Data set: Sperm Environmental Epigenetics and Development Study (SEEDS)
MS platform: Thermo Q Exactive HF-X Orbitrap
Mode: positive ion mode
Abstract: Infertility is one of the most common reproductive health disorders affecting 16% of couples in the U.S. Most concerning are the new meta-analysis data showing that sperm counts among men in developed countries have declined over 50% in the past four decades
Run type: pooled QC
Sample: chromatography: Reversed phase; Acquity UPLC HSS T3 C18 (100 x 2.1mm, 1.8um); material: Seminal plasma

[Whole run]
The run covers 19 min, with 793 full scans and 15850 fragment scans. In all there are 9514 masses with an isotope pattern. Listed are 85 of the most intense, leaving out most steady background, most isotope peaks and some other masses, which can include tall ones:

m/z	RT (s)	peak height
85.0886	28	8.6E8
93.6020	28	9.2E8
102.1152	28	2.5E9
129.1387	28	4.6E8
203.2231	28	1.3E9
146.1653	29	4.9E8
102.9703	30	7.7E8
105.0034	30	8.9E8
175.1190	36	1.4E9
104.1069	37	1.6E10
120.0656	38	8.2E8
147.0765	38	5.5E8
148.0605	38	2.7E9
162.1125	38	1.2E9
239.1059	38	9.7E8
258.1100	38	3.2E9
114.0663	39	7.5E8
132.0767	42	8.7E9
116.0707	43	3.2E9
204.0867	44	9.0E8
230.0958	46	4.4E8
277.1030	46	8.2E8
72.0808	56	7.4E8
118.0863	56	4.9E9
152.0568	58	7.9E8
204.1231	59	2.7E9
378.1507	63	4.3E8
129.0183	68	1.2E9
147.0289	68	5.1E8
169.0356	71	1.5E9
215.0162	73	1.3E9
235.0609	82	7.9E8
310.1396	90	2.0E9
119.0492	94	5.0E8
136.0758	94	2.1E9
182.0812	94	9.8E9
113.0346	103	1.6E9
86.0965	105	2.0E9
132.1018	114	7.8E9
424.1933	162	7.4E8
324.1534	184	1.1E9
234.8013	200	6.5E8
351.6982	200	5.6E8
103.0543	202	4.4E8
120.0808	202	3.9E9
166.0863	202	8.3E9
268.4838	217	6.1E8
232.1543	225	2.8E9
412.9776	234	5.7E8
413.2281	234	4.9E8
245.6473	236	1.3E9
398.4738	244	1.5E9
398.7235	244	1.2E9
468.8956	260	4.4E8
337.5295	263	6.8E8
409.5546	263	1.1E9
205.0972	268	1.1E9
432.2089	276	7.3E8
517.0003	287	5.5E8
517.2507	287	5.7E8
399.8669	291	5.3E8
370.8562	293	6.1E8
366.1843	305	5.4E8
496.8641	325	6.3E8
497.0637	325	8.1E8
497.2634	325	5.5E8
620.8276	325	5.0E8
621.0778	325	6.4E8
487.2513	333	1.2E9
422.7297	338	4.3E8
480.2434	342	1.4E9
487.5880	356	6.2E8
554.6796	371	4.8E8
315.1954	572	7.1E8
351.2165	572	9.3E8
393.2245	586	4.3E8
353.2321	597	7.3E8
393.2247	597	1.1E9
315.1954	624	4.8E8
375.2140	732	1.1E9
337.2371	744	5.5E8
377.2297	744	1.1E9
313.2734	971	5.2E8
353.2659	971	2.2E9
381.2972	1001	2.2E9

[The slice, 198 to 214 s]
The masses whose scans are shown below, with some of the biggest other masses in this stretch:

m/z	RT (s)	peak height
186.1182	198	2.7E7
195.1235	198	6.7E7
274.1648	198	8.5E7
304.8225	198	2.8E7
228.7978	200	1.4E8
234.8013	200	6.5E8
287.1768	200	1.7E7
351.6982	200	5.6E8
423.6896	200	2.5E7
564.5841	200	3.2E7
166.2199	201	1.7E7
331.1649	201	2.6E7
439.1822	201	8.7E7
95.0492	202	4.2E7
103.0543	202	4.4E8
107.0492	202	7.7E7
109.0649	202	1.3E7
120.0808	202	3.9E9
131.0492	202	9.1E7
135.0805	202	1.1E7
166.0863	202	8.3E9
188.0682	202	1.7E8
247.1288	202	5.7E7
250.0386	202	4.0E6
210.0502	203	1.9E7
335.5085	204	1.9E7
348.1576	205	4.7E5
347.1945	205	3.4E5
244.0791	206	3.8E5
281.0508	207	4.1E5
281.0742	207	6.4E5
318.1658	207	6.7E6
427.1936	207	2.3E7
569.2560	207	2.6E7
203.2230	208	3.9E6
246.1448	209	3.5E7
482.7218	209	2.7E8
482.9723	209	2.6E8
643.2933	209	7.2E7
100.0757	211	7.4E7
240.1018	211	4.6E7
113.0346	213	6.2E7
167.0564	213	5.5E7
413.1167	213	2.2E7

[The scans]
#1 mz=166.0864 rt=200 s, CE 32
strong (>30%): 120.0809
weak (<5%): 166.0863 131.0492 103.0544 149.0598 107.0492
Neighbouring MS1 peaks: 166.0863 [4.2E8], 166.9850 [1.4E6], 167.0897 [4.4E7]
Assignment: Assigned product ions: 149.0598 C9H9O2+, 131.0492 C9H7O+, 120.0809 C8H10N+, 103.0544 C8H7+. [M+H]+, C9H11NO2, NC(Cc1ccccc1)C(=O)O, Phenylalanine [level 2] Isomers are not excluded.

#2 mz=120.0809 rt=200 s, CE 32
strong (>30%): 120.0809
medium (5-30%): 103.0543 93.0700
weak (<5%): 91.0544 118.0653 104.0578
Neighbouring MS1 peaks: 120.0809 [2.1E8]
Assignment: Appears at about the same time as scan 1, which has this ion among its fragments, so it may be a piece broken off in the ion source. Going by this scan only: Peaks explained: 103.0543 C8H7+, 93.0700 C7H9+, 91.0544 C7H7+. Ion formula C8H10N+; adduct and structure open. Possibly formed in the source. (p = 1.00)

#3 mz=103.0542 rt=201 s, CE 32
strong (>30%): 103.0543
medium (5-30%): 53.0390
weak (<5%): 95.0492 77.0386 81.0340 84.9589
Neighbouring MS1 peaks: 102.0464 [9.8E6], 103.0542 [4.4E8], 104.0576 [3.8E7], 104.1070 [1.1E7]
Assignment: Peaks explained: 77.0386 C6H5+, 53.0390 C4H5+. Ion formula C8H7+; adduct and structure open. Possibly formed in the source. (p = 1.00)

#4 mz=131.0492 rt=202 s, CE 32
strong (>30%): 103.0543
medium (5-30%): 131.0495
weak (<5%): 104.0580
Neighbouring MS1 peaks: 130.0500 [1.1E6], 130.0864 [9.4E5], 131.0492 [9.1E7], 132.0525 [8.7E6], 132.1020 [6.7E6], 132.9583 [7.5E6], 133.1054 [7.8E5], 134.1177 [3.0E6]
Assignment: Ion formula C9H7O+; adduct and structure open. (p = 0.97)

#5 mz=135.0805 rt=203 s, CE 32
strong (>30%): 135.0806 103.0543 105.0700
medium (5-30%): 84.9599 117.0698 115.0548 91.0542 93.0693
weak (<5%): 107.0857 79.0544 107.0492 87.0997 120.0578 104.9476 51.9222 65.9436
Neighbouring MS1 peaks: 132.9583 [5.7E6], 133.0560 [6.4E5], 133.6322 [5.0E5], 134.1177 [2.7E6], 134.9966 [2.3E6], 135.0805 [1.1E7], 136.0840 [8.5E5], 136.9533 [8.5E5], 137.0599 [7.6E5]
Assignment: Assigned product ions: 117.0698 C9H9+, 105.0700 C8H9+, 103.0543 C8H7+. Ion formula C9H11O+; adduct and structure open. (p = 1.00)

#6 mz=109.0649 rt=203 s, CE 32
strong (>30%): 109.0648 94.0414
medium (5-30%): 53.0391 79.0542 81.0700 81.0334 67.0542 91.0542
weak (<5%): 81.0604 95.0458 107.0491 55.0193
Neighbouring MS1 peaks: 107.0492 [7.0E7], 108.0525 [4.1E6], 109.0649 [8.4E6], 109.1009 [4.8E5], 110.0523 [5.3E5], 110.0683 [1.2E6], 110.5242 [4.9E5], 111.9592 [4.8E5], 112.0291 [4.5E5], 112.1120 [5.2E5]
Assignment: Assigned ions: 79.0542 C6H7+, 53.0391 C4H5+. Likely formula C7H8O ([M+H]+, ion C7H9O+). (p = 0.84)

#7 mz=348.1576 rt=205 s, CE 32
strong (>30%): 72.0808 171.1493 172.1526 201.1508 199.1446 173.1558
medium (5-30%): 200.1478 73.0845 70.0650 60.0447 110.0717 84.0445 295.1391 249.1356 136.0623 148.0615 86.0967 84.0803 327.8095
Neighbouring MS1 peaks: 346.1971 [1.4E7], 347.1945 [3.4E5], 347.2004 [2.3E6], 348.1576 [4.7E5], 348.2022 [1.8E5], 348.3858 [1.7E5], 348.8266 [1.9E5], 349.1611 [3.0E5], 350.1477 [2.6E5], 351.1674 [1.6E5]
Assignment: Small ions: 171.1493 C9H19N2O+, 110.0717 C5H8N3+, 72.0808 C4H10N+, 70.0650 C4H8N+, 60.0447 C2H6NO+. Commonly read as 110.0717 (histidine immonium), 70.0650 (proline immonium), though other structures fit. The spectrum may be mixed.

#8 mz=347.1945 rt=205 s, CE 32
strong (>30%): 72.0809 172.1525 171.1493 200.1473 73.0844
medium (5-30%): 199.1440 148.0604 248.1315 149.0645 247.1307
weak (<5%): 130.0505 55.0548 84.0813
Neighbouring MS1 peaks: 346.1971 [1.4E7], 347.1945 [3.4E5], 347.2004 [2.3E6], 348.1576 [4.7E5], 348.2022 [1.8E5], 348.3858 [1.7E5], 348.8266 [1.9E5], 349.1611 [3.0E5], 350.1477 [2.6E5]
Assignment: Small ions: 171.1493 C9H19N2O+, 148.0604 C5H10NO4+, 72.0809 C4H10N+. The spectrum may be mixed.

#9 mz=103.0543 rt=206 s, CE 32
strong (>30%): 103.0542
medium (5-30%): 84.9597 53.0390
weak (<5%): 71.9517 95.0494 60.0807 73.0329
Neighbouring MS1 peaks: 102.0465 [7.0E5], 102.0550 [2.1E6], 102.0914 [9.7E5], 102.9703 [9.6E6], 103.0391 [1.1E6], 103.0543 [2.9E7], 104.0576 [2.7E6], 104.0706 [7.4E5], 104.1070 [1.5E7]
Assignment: Best ion formula, uncertain: C8H7+. A better scan would help confirm this.

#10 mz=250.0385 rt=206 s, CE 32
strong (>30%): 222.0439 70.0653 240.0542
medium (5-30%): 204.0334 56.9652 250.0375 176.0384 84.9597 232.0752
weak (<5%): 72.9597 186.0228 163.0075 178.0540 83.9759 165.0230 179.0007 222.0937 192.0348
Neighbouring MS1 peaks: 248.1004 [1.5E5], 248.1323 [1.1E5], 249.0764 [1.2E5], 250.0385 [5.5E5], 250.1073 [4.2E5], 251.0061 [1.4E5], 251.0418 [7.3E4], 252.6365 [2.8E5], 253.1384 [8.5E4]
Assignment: Probably not a sample metabolite as such: calcium adduct ion, CaC10H12NO4+. (p = 0.67)

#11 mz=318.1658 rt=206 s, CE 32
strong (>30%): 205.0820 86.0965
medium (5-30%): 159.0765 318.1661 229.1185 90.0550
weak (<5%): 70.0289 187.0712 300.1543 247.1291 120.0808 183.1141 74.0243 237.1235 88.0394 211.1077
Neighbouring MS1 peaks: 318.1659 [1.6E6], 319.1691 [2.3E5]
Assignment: Fragments: 205.0820 C7H13N2O5+, 159.0765 C6H11N2O3+, 86.0965 C5H12N+. Likely formula C13H23N3O6 ([M+H]+, ion C13H24N3O6+). (p = 0.98). Likely class: Carboxylic acids and derivatives.
Ranked candidates for C13H23N3O6 [M+H]+:
- Leu-Asp-Ala, CC(C)CC(N)C(=O)NC(CC(=O)O)C(=O)NC(C)C(=O)O: 0.07
- Ile-Asp-Ala, CCC(C)C(N)C(=O)NC(CC(=O)O)C(=O)NC(C)C(=O)O: 0.07
- none of these: 0.86

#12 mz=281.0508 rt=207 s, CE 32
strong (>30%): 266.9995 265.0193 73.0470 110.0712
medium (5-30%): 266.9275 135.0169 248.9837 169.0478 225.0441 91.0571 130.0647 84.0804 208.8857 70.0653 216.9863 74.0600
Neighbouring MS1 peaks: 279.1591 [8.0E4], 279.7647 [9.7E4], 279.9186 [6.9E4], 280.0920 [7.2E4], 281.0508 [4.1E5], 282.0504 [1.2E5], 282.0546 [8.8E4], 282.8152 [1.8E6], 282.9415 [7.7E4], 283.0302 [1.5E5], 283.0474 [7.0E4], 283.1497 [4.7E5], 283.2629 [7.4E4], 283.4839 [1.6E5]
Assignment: Likely siloxane background ion. (p = 0.95)

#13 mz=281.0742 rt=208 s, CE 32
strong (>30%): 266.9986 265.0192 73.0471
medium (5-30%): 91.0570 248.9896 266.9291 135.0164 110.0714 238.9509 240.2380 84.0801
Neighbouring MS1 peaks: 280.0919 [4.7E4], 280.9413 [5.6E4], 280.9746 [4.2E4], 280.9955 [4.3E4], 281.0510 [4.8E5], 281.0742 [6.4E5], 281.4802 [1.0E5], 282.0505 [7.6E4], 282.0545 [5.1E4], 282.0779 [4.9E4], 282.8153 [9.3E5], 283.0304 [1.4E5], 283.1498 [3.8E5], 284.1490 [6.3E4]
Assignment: Likely siloxane background ion. (p = 0.95) The spectrum may be mixed.

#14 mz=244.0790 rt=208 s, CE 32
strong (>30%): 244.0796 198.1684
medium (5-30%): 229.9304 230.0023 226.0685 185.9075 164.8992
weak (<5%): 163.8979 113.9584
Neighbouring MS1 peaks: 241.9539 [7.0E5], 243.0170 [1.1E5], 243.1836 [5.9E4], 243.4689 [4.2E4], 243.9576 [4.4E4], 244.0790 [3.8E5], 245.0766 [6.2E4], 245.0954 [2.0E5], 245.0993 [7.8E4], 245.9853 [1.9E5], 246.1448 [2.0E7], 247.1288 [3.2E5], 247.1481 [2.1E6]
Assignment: Mass differences fit H2O to 226.0685. Ion formula C8H15NNaO6+; adduct and structure open. A better scan would help confirm this.

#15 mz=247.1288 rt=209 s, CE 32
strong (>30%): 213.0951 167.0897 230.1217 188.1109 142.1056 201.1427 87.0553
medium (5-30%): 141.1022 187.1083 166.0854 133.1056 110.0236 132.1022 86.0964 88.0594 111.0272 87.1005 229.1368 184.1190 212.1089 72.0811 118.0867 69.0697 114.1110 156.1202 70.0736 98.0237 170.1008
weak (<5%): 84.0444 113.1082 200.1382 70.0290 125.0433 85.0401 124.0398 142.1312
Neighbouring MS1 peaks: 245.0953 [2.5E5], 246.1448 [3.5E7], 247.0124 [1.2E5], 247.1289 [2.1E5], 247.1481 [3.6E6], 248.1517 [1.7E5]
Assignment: Ion formula C10H19N2O5+; adduct and structure open. This ion alone may not settle the call. Much of the strong signal is not assigned to this ion. The spectrum may be mixed.

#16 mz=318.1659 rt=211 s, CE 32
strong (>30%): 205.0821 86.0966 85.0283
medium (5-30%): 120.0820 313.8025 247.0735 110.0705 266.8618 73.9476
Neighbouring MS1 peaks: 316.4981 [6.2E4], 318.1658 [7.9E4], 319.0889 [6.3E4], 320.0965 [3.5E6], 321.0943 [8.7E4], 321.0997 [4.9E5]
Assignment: Assigned product ions: 205.0821 C7H13N2O5+, 110.0705 C5H8N3+, 86.0966 C5H12N+, 85.0283 C4H5O2+. Best ion formula, uncertain: C13H24N3O6+. (p = 0.51).
Ranked candidates for C13H23N3O6 [M+H]+:
- Leu-Ala-Asp, CC(C)CC(N)C(=O)NC(C)C(=O)NC(CC(=O)O)C(=O)O: 0.27
- Leu-Asp-Ala, CC(C)CC(N)C(=O)NC(CC(=O)O)C(=O)NC(C)C(=O)O: 0.06
- none of these: 0.67

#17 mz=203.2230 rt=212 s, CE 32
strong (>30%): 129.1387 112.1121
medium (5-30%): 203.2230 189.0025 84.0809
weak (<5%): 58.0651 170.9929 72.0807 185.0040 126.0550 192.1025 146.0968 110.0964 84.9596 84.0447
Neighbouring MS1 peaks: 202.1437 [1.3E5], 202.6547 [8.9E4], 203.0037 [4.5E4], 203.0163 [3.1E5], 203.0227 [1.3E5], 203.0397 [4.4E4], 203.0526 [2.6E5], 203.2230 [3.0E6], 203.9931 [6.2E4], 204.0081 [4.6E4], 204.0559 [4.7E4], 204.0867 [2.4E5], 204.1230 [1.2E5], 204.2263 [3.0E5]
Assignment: Peaks explained: 129.1387 C7H17N2+, 84.0809 C5H10N+, 72.0807 C4H10N+, 58.0651 C3H8N+. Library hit: Spermine; C10H26N4; [M+H]+; C(CCCNCCCN)NCCCN. Regioisomers cannot be ruled out by MS2.

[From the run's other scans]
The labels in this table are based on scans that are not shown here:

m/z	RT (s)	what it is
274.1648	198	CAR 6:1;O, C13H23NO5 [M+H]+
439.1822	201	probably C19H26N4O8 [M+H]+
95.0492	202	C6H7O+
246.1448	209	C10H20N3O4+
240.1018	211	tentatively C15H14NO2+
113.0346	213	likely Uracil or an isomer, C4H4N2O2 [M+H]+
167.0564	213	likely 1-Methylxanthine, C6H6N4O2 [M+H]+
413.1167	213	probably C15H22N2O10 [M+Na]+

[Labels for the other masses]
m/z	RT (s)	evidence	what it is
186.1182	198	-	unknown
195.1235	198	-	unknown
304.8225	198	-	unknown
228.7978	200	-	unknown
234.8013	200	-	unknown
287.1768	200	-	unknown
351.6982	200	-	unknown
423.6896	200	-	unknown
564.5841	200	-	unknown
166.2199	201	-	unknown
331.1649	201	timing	probably [2M+H]+ of the molecule that gives 166.0863 (putatively Phenylalanine)
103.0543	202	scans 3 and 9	C8H7+
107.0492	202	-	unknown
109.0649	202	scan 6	probably C7H8O [M+H]+
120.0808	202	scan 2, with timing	C8H10N+, probably an in-source fragment of the molecule that gives 166.0863 (putatively Phenylalanine)
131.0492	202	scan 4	C9H7O+
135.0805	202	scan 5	C9H11O+
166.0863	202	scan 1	putatively Phenylalanine, C9H11NO2 [M+H]+
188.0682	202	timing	probably [M+Na]+ of the molecule that gives 166.0863 (putatively Phenylalanine)
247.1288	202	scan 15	probably C10H19N2O5+ (the spectrum may be mixed)
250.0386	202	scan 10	probably a calcium adduct ion
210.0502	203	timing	probably [M+2Na-H]+ of the molecule that gives 166.0863 (putatively Phenylalanine)
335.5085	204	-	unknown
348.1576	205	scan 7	unknown
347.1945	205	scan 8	unknown
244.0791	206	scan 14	probably C8H15NNaO6+
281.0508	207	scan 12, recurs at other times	probably a siloxane background ion (perhaps background, or a peak's tail)
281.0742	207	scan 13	probably a siloxane background ion
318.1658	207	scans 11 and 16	probably C13H23N3O6 [M+H]+
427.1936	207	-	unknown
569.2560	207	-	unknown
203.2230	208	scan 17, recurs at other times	putatively Spermine, C10H26N4 [M+H]+ (perhaps background, or a peak's tail)
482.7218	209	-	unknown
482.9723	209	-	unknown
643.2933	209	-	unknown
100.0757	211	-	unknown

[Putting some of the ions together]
- At 202 s, 5 masses probably come from one molecule, putatively Phenylalanine (C9H11NO2): 166.0863 [M+H]+, 188.0682 [M+Na]+, 210.0502 [M+2Na-H]+, 331.1649 [2M+H]+ and 120.0808 fragment.